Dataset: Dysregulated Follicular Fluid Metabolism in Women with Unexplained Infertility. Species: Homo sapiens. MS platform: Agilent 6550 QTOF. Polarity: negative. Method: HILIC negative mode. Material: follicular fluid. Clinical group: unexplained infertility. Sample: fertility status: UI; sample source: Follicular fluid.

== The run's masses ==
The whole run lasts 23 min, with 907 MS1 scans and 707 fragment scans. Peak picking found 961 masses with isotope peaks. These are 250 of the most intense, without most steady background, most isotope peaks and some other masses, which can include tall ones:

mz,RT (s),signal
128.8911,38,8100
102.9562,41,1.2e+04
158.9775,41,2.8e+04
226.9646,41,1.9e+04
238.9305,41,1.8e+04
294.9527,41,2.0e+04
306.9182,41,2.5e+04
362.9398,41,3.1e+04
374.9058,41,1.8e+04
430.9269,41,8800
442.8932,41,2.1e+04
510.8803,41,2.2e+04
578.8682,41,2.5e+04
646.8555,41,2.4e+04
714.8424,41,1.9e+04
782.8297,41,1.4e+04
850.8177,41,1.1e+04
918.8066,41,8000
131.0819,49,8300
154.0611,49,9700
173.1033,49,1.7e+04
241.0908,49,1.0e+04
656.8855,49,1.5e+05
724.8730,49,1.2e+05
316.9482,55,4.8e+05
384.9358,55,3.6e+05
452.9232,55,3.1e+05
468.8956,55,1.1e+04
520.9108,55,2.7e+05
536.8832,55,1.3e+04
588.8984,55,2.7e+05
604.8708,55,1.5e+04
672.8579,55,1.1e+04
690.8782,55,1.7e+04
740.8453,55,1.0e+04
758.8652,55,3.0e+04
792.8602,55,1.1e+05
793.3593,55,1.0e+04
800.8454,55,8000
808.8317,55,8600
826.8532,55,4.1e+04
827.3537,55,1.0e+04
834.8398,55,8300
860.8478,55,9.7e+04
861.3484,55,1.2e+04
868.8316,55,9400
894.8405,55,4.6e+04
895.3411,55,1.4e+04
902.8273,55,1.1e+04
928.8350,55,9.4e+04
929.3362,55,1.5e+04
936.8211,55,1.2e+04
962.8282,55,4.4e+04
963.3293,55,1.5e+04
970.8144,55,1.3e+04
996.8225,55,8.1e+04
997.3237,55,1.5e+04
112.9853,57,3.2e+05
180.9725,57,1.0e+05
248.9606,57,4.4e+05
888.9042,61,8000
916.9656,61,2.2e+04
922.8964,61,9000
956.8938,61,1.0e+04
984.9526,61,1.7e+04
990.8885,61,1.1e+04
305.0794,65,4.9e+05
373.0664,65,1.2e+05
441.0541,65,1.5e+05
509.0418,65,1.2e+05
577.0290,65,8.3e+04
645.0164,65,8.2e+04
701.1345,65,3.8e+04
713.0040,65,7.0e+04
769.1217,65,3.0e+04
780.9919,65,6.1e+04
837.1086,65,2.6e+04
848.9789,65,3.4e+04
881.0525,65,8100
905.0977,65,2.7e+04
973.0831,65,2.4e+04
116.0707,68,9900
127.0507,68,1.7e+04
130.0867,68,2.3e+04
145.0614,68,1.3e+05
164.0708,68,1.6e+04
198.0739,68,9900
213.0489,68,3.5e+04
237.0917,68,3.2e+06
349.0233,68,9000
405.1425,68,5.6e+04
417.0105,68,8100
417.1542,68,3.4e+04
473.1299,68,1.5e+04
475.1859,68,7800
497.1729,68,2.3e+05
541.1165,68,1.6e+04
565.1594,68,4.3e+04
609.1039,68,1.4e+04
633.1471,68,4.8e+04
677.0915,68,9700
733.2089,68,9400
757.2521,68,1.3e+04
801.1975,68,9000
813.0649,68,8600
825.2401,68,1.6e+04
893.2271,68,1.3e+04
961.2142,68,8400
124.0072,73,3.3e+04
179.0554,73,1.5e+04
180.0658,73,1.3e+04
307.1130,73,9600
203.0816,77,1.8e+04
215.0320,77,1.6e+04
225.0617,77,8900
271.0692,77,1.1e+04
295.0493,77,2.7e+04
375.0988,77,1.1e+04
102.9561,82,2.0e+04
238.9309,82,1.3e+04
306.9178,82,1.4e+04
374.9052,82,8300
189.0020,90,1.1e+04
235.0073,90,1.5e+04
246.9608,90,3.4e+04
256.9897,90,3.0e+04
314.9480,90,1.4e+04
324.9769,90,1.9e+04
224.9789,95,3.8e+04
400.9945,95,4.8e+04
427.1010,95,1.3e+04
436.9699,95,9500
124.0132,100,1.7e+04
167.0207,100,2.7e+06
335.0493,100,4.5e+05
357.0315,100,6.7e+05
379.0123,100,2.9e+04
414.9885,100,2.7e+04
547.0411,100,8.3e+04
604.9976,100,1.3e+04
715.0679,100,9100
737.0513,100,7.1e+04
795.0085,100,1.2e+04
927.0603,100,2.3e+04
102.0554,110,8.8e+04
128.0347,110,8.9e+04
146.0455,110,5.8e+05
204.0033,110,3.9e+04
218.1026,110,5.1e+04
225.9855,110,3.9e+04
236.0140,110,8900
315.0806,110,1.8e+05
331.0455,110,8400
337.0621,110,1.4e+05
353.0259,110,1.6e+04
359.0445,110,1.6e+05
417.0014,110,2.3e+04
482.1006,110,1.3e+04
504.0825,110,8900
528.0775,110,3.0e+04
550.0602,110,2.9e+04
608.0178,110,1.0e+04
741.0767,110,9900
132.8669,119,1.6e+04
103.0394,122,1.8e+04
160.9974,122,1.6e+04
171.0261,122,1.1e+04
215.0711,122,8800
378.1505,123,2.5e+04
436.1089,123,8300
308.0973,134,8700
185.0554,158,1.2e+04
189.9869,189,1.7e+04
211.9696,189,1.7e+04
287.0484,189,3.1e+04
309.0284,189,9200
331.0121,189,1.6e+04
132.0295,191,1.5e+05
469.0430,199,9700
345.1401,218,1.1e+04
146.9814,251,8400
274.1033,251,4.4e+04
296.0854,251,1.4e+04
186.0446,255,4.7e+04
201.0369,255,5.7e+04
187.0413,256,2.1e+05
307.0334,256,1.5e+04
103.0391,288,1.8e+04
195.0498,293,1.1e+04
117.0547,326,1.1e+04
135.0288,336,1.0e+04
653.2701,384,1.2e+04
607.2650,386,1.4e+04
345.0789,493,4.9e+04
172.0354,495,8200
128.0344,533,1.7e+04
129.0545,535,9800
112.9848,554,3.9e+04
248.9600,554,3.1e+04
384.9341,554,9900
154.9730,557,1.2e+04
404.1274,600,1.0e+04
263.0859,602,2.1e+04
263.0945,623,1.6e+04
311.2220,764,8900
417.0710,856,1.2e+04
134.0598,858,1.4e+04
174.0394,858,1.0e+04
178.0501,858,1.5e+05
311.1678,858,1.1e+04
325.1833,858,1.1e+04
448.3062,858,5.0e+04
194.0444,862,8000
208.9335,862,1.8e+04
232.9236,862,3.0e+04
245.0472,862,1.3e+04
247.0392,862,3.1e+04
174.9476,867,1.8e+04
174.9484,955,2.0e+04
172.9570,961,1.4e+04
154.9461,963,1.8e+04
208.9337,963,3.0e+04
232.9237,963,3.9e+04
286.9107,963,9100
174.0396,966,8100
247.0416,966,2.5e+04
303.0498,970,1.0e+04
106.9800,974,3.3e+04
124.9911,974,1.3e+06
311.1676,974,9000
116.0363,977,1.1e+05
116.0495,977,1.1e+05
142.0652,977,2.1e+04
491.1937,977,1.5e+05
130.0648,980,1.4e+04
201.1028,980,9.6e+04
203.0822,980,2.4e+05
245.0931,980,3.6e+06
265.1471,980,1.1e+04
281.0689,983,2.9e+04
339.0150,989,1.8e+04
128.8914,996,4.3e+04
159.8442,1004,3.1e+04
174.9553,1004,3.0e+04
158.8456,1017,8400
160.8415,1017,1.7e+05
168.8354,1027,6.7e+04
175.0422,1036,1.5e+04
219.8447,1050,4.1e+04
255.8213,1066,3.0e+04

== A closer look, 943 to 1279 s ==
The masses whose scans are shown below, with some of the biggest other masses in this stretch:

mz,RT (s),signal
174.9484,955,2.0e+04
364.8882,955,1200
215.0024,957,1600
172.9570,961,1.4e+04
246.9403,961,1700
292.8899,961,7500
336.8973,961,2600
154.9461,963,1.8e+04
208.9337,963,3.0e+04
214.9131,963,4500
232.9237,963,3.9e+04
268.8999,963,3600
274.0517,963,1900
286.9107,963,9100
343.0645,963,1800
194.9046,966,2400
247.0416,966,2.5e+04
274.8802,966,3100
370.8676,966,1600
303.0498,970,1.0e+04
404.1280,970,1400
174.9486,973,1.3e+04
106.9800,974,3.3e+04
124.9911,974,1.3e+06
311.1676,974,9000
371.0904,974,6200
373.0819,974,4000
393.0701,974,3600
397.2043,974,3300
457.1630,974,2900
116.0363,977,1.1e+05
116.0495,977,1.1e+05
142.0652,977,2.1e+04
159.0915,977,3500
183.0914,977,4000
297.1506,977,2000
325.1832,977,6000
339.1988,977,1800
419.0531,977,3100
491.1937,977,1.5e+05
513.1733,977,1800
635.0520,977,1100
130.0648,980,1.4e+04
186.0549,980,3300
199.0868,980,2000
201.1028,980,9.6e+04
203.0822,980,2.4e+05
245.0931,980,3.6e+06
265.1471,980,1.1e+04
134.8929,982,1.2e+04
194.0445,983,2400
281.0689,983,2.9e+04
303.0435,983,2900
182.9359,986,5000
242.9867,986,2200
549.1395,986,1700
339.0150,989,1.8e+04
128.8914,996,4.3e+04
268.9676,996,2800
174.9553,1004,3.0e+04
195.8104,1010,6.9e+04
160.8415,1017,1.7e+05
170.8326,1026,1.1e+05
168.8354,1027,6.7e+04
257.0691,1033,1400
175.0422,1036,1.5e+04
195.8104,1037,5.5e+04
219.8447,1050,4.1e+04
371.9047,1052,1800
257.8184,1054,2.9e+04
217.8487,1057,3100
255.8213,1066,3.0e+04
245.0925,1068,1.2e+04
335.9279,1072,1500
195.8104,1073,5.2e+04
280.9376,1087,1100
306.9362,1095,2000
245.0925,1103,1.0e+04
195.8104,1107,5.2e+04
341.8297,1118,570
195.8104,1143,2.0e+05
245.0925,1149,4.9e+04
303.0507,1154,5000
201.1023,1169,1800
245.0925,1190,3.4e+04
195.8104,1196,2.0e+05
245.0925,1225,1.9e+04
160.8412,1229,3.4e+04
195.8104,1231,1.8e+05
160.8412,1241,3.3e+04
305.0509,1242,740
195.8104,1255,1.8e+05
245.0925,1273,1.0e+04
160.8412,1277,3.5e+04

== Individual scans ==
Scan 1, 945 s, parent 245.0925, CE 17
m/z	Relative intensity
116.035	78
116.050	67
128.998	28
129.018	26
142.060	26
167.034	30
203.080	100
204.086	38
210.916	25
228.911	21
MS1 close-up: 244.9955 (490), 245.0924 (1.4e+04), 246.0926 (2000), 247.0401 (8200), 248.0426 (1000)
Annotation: Ion formula probably C13H13N2O3-.

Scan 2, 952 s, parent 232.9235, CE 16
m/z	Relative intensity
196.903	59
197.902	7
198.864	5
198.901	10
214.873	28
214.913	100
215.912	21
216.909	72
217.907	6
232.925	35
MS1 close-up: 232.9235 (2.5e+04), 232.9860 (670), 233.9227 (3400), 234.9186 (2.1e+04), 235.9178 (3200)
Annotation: Reads as inorganic or metal-containing ion.

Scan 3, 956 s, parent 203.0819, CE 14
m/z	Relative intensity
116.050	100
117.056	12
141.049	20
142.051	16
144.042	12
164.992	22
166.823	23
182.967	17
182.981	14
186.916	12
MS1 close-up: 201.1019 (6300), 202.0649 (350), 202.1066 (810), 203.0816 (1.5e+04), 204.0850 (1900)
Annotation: Composition C11H11N2O2-; not identified further. A better scan would help confirm this. Some main peaks are unassigned, so the spectrum may be mixed.

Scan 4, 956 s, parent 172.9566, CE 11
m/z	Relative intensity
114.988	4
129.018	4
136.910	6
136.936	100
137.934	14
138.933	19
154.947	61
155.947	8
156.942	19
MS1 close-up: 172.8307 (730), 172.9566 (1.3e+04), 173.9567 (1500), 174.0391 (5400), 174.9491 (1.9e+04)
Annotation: Reads as inorganic or metal-containing ion.

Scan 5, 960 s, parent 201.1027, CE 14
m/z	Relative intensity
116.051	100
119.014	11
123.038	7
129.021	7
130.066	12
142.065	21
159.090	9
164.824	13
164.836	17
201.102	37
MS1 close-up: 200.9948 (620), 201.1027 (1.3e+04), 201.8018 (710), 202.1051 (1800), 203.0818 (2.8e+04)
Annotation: Ion formula probably C12H13N2O-.
Annotated peaks: 201.102 C12H13N2O- (precursor); 159.090 C10H11N2- loss of C2H2O; 142.065 C10H8N- loss of C2H5NO; 130.066 C9H8N- loss of C3H5NO; 116.051 C8H6N- loss of C4H7NO

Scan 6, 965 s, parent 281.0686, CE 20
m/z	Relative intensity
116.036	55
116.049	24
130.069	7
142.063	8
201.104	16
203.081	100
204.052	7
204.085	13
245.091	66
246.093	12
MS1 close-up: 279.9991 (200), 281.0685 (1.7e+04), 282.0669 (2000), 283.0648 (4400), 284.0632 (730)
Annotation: This mass peaks at the same time as that of scan 1, and the two masses fit one molecule, C13H14N2O3, as [M-H]- there and [M+Cl]- here. That would make the ion C13H14ClN2O3-.
Annotated peaks: 245.091 C13H13N2O3- loss of HCl; 203.081 C11H11N2O2- loss of C2H3ClO; 116.049 C8H6N-

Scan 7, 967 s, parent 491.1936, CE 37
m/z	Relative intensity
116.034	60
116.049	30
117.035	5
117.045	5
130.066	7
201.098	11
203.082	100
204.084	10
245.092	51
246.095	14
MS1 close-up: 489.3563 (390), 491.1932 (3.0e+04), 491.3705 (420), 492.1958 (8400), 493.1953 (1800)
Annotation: This mass peaks at the same time as that of scan 1, and together they fit one molecule, C13H14N2O3, as [M-H]- there and [2M-H]- here. Without that clue: The ion at 245.092 would be the monomer if this is a proton-bound dimer. Ranked ion formulas (unconfirmed): C23H31N4O6S-, score 0.15. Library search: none.

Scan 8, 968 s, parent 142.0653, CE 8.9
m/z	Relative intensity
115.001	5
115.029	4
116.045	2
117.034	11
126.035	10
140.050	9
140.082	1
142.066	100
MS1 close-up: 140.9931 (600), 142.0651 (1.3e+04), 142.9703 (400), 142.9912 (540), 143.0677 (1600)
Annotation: Comes out with scan 5, whose fragments include this mass, so it may be a piece broken off in the ion source. Without that clue: Ion C10H8N-, likely [M-H]- of C10H9N; structure open.

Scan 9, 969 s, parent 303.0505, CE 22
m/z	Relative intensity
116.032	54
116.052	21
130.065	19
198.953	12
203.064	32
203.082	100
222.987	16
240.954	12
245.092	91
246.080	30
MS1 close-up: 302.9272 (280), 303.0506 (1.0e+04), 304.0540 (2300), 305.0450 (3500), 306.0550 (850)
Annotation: Ion formula probably C13H13ClN2NaO3-. This ion alone may not settle the call.
Annotated peaks: 245.092 C13H13N2O3- loss of ClNa; 222.987 C7H5ClN2NaO3- loss of C6H8; 203.082 C11H11N2O2- loss of C2H2ClNaO; 130.065 C9H8N-; 116.032 C2H7NNaO3-

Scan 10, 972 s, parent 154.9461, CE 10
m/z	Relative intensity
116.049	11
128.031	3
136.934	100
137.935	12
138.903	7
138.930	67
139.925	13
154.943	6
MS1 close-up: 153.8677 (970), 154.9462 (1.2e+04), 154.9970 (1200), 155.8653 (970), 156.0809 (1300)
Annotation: Precursor loses H2O to 136.934. No formula scored well. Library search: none.

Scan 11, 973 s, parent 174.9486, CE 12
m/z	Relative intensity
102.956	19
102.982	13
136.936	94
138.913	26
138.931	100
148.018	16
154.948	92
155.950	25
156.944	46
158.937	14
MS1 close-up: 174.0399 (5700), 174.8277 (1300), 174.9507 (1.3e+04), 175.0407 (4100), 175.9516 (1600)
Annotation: Reads as inorganic or metal-containing ion. A better scan would help confirm this.

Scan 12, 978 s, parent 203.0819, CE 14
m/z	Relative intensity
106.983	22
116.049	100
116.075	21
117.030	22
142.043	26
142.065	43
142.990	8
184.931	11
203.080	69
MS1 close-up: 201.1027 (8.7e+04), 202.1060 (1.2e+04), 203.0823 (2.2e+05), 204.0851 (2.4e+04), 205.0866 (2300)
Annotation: Ion C11H11N2O2-, likely [M-H]- of C11H12N2O2; structure open.
Structure candidates for C11H12N2O2 [M-H]-, most likely first: Tryptophan, NC(Cc1c[nH]c2ccccc12)C(=O)O, p=0.23; other, p=0.77
Annotated peaks: 203.080 C11H11N2O2- (precursor); 142.065 C10H8N- loss of CH3NO2; 116.049 C8H6N- loss of C3H5NO2

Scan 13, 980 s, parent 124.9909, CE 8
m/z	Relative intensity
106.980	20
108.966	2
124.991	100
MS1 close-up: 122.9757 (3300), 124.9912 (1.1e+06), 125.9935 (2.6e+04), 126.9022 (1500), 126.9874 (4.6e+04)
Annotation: Tentatively Isethionic acid, O=S(=O)(O)CCO (C2H6O4S, [M-H]-). A better scan would help confirm this.
Structure candidates for C2H6O4S [M-H]-, most likely first: Isethionic acid, O=S(=O)(O)CCO, p=0.68; other, p=0.32
Annotated peaks: 124.991 C2H5O4S- (precursor); 106.980 C2H3O3S- loss of H2O

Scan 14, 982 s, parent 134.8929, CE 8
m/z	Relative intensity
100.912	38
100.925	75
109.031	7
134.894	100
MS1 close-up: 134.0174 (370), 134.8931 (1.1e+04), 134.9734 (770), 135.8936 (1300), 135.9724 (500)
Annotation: Reads as inorganic or metal-containing ion. A better scan would help confirm this.

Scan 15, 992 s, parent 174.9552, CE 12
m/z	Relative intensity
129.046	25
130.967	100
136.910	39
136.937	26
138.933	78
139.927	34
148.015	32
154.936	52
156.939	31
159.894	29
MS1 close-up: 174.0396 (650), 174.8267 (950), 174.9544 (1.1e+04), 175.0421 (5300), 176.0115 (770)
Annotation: Ion CH5O6P2-, likely [M-H]- of CH6O6P2; structure open.

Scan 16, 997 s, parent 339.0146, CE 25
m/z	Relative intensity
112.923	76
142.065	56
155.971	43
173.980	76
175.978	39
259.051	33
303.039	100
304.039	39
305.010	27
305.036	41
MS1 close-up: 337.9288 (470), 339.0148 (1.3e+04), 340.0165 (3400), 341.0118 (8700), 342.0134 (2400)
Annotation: Precursor loses HCl to 303.039. No formula scored well. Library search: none.

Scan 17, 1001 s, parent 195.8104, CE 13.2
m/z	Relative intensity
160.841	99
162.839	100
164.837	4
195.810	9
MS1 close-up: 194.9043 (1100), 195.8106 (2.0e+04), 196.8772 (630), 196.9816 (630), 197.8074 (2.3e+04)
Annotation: Reads as inorganic or metal-containing ion.

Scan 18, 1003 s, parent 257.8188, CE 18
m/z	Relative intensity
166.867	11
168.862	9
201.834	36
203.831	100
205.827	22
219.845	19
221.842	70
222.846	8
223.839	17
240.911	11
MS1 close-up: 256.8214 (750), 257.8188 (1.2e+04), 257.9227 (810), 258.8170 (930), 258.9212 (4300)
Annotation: Reads as inorganic or metal-containing ion.

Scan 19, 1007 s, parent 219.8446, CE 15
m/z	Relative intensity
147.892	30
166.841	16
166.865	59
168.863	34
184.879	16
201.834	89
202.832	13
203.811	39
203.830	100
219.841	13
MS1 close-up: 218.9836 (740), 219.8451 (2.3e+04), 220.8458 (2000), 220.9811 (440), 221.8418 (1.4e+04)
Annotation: Reads as inorganic or metal-containing ion.

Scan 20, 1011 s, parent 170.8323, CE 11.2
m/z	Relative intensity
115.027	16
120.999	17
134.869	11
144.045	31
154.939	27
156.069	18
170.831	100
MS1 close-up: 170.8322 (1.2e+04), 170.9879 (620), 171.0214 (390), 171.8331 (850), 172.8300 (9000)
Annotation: Reads as inorganic or metal-containing ion. A better scan would help confirm this.

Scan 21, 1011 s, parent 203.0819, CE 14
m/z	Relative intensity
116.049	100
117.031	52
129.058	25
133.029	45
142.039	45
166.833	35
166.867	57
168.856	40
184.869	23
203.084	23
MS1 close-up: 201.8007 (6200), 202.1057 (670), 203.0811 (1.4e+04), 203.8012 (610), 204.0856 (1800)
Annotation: Composition C11H11N2O2-; not identified further. A better scan would help confirm this. Some main peaks are unassigned, so the spectrum may be mixed.

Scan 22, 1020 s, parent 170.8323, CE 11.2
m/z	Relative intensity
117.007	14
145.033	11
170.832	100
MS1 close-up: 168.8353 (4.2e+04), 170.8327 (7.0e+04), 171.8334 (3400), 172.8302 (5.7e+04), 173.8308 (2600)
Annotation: Reads as inorganic or metal-containing ion. A better scan would help confirm this.

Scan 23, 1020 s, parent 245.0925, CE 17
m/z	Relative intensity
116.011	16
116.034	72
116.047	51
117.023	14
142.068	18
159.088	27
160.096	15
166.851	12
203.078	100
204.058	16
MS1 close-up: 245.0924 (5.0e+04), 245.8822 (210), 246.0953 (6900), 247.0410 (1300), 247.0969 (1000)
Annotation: Composition C13H13N2O3-; not identified further. Some main peaks are unassigned, so the spectrum may be mixed.

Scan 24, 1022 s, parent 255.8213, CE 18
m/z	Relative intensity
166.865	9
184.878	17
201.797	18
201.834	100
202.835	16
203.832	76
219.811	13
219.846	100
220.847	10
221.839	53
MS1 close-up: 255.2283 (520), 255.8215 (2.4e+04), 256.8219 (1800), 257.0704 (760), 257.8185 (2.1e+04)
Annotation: Reads as inorganic or metal-containing ion.

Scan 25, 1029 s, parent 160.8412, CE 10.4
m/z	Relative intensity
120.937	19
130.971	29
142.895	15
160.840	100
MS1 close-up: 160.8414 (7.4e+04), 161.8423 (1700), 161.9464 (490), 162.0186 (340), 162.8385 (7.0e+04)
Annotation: Reads as inorganic or metal-containing ion. A better scan would help confirm this.

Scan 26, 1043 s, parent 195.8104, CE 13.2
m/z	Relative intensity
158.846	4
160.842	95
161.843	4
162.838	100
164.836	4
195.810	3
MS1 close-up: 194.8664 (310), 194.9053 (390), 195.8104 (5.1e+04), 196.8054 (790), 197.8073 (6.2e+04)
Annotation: Reads as inorganic or metal-containing ion.

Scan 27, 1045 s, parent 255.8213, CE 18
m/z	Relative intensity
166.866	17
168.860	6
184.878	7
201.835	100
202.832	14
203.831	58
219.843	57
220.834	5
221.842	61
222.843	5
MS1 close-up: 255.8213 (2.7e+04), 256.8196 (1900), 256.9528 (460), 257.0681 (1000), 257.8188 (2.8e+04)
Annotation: Reads as inorganic or metal-containing ion.

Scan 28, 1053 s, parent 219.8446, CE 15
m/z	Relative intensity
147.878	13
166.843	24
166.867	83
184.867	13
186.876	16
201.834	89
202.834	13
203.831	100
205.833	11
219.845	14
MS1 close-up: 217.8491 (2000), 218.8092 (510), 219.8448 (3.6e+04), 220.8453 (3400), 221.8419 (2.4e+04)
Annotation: Reads as inorganic or metal-containing ion.

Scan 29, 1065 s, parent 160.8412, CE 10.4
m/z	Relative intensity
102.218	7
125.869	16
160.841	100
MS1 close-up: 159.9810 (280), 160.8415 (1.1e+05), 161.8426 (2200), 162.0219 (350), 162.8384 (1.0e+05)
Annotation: Reads as inorganic or metal-containing ion. A better scan would help confirm this.

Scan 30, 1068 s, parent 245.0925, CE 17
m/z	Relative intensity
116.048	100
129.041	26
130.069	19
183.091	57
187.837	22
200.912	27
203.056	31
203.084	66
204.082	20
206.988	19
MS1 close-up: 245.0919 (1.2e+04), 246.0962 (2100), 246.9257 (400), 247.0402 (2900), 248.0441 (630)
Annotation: Composition C13H13N2O3-; not identified further. A better scan would help confirm this.

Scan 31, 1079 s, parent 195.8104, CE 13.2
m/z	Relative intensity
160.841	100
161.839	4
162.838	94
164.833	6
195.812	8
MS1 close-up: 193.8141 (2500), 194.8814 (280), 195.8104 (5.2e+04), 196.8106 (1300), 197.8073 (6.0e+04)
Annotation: Reads as inorganic or metal-containing ion.

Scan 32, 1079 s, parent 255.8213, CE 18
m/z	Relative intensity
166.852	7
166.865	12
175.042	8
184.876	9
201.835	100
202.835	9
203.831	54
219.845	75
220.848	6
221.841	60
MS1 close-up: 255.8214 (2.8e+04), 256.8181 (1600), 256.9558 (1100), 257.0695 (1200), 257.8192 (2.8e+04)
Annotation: Reads as inorganic or metal-containing ion.

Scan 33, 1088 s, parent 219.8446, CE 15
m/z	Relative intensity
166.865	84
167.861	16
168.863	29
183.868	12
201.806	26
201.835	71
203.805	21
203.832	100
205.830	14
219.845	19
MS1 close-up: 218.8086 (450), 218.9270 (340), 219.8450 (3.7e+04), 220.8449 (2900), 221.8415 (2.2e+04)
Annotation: Reads as inorganic or metal-containing ion.

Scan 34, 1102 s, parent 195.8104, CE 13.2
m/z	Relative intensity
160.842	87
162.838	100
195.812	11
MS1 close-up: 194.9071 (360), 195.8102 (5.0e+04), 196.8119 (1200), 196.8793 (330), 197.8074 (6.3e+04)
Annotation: Reads as inorganic or metal-containing ion.

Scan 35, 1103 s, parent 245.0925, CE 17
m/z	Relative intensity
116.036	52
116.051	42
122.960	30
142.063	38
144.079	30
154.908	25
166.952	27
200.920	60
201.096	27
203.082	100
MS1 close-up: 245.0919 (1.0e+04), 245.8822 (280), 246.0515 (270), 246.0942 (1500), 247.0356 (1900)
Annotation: Ion formula probably C13H13N2O3-. A better scan would help confirm this. Some main peaks are unassigned, so the spectrum may be mixed.

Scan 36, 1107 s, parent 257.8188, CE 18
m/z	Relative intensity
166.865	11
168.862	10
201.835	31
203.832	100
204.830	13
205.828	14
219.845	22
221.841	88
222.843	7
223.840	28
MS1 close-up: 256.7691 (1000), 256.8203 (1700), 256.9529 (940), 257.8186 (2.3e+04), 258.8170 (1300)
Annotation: Reads as inorganic or metal-containing ion.

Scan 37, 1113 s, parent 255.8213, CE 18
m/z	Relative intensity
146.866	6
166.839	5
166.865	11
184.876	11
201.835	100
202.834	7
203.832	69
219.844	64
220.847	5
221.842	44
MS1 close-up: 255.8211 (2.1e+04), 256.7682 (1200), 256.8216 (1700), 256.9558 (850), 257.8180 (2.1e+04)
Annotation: Reads as inorganic or metal-containing ion.

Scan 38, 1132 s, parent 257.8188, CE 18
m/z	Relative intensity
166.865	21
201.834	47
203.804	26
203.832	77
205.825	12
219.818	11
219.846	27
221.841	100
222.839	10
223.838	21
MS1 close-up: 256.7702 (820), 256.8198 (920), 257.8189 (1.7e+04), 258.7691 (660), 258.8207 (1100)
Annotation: Reads as inorganic or metal-containing ion.

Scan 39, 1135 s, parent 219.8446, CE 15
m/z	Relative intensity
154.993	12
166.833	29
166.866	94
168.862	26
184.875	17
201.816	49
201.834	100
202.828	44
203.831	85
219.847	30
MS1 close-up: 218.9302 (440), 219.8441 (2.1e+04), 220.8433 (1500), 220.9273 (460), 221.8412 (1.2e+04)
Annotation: Reads as inorganic or metal-containing ion.

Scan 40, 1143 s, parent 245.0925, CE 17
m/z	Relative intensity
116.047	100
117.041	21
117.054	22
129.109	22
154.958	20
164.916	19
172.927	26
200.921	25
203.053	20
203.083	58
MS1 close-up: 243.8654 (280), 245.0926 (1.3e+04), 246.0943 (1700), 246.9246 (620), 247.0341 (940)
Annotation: Ion formula probably C13H13N2O3-. A better scan would help confirm this.

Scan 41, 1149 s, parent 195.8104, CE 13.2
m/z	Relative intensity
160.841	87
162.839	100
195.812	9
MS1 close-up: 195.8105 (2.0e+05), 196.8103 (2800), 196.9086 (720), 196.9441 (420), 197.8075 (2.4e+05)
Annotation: Reads as inorganic or metal-containing ion.

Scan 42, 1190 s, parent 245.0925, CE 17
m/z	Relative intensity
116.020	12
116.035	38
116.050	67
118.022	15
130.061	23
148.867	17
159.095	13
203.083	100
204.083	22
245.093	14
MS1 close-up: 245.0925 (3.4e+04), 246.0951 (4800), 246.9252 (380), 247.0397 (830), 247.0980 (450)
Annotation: Composition C13H13N2O3-; not identified further.

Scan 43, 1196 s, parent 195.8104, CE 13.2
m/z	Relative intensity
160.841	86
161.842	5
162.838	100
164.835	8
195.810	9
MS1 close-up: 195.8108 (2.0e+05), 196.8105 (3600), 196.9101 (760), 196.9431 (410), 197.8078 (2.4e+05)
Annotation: Reads as inorganic or metal-containing ion.

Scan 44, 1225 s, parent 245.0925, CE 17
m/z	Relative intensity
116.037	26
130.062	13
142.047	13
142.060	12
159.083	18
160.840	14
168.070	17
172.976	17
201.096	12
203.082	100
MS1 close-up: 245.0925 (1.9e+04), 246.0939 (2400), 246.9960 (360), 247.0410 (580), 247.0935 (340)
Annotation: Ion C13H13N2O3-, likely [M-H]- of C13H14N2O3; structure open. Class: Carboxylic acids and derivatives. A better scan would help confirm this.
Structure candidates for C13H14N2O3 [M-H]-, most likely first: N-Acetyltryptophan, CC(=O)NC(Cc1c[nH]c2ccccc12)C(=O)O, p=0.21; other, p=0.79
Annotated peaks: 203.082 C11H11N2O2- loss of C2H2O; 116.037 C7H4N2-•

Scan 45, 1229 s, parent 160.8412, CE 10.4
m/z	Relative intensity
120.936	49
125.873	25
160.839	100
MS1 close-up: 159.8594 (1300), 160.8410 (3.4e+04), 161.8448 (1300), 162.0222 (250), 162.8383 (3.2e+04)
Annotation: Reads as inorganic or metal-containing ion. A better scan would help confirm this.

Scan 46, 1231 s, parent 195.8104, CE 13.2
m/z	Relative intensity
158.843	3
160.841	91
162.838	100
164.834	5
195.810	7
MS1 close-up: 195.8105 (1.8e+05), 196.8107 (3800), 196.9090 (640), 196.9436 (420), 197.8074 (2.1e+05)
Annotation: Reads as inorganic or metal-containing ion.

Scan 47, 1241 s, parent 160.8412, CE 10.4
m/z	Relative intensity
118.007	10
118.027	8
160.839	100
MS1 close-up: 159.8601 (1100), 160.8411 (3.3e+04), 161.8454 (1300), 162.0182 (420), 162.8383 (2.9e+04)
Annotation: Reads as inorganic or metal-containing ion. A better scan would help confirm this.

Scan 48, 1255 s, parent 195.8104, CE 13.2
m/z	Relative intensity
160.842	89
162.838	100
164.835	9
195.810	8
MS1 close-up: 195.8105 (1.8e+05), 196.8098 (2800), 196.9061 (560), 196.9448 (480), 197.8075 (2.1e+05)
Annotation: Reads as inorganic or metal-containing ion.

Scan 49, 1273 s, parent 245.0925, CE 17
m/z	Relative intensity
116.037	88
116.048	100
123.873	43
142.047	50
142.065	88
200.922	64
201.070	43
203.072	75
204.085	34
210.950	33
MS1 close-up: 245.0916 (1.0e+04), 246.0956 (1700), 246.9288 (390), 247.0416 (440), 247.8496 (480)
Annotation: Ion formula probably C13H13N2O3-. A better scan would help confirm this. Some main peaks are unassigned, so the spectrum may be mixed.

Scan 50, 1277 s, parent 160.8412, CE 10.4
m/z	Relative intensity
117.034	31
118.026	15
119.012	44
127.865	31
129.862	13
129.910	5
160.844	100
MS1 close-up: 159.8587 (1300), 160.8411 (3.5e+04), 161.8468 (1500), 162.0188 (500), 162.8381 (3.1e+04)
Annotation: Reads as inorganic or metal-containing ion. A better scan would help confirm this.

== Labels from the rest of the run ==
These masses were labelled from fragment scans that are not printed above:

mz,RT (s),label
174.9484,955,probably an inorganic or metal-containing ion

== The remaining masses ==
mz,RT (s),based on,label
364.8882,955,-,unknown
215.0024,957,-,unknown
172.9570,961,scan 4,probably an inorganic or metal-containing ion
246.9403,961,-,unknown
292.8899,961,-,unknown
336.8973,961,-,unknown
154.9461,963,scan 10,unknown
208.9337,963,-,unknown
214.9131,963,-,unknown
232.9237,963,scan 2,probably an inorganic or metal-containing ion
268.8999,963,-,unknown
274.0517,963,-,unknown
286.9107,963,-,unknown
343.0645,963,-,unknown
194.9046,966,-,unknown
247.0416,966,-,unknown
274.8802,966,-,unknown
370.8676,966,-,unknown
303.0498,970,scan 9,tentatively C13H13ClN2NaO3-
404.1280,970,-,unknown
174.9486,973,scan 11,probably an inorganic or metal-containing ion
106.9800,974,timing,probably [M-H-H2O]- of the molecule that gives 124.9911 (tentatively Isethionic acid)
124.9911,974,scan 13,"tentatively Isethionic acid, C2H6O4S [M-H]-"
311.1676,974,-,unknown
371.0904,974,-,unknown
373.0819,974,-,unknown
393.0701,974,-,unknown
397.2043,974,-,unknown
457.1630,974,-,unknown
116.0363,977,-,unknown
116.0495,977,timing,probably an in-source fragment of the molecule that gives 203.0822 (C11H12N2O2)
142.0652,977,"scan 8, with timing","C10H8N-, probably an in-source fragment of the molecule that gives 201.1028 (tentatively C12H13N2O-)"
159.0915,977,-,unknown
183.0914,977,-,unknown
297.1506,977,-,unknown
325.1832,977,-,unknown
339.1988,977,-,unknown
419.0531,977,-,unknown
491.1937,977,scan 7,unknown
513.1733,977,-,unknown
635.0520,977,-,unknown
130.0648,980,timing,probably an in-source fragment of the molecule that gives 201.1028 (tentatively C12H13N2O-)
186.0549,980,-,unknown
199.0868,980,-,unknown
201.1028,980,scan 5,tentatively C12H13N2O-
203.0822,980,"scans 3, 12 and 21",probably C11H12N2O2 [M-H]-
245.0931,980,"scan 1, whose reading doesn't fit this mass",unknown
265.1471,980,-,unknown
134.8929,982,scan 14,probably an inorganic or metal-containing ion
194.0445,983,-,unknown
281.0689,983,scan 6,tentatively C13H14ClN2O3-
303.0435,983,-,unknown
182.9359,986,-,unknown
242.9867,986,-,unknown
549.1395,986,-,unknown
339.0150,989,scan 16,unknown
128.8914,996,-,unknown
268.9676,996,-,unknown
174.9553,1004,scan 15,probably CH6O6P2 [M-H]-
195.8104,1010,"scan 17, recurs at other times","probably an inorganic or metal-containing ion (perhaps background, or a peak's tail)"
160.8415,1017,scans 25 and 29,probably an inorganic or metal-containing ion
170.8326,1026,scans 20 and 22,probably an inorganic or metal-containing ion
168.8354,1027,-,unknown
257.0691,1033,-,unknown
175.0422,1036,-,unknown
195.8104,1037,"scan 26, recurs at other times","probably an inorganic or metal-containing ion (perhaps background, or a peak's tail)"
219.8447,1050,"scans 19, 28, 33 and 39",probably an inorganic or metal-containing ion
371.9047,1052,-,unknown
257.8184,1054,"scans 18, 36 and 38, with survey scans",probably an isotope peak of 255.8213
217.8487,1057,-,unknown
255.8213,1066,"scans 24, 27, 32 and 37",probably an inorganic or metal-containing ion
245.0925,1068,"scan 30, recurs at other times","probably C13H13N2O3- (perhaps background, or a peak's tail)"
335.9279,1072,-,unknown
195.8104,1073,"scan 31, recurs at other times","probably an inorganic or metal-containing ion (perhaps background, or a peak's tail)"
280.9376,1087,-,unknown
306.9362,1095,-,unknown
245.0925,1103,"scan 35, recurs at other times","tentatively C13H13N2O3- (the spectrum may be mixed) (perhaps background, or a peak's tail)"
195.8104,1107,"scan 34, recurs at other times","probably an inorganic or metal-containing ion (perhaps background, or a peak's tail)"
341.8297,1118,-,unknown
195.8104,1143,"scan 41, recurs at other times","probably an inorganic or metal-containing ion (perhaps background, or a peak's tail)"
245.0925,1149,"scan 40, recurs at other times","tentatively C13H13N2O3- (perhaps background, or a peak's tail)"
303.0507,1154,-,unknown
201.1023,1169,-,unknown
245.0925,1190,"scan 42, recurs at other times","probably C13H13N2O3- (perhaps background, or a peak's tail)"
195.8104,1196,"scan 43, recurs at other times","probably an inorganic or metal-containing ion (perhaps background, or a peak's tail)"
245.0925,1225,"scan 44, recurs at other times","probably C13H14N2O3 [M-H]- (perhaps background, or a peak's tail)"
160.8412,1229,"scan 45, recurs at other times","probably an inorganic or metal-containing ion (perhaps background, or a peak's tail)"
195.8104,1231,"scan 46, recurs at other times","probably an inorganic or metal-containing ion (perhaps background, or a peak's tail)"
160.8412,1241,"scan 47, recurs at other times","probably an inorganic or metal-containing ion (perhaps background, or a peak's tail)"
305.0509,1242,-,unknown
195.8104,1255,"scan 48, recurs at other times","probably an inorganic or metal-containing ion (perhaps background, or a peak's tail)"
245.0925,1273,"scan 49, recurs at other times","tentatively C13H13N2O3- (the spectrum may be mixed) (perhaps background, or a peak's tail)"
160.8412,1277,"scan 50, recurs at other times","probably an inorganic or metal-containing ion (perhaps background, or a peak's tail)"

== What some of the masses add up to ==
- At 974 s, 2 masses probably come from one molecule, tentatively Isethionic acid (C2H6O4S): 124.9911 [M-H]- and 106.9800 [M-H-H2O]-.
- At 980 s, 2 masses probably come from one molecule, C11H12N2O2: 203.0822 [M-H]- and 116.0495 fragment.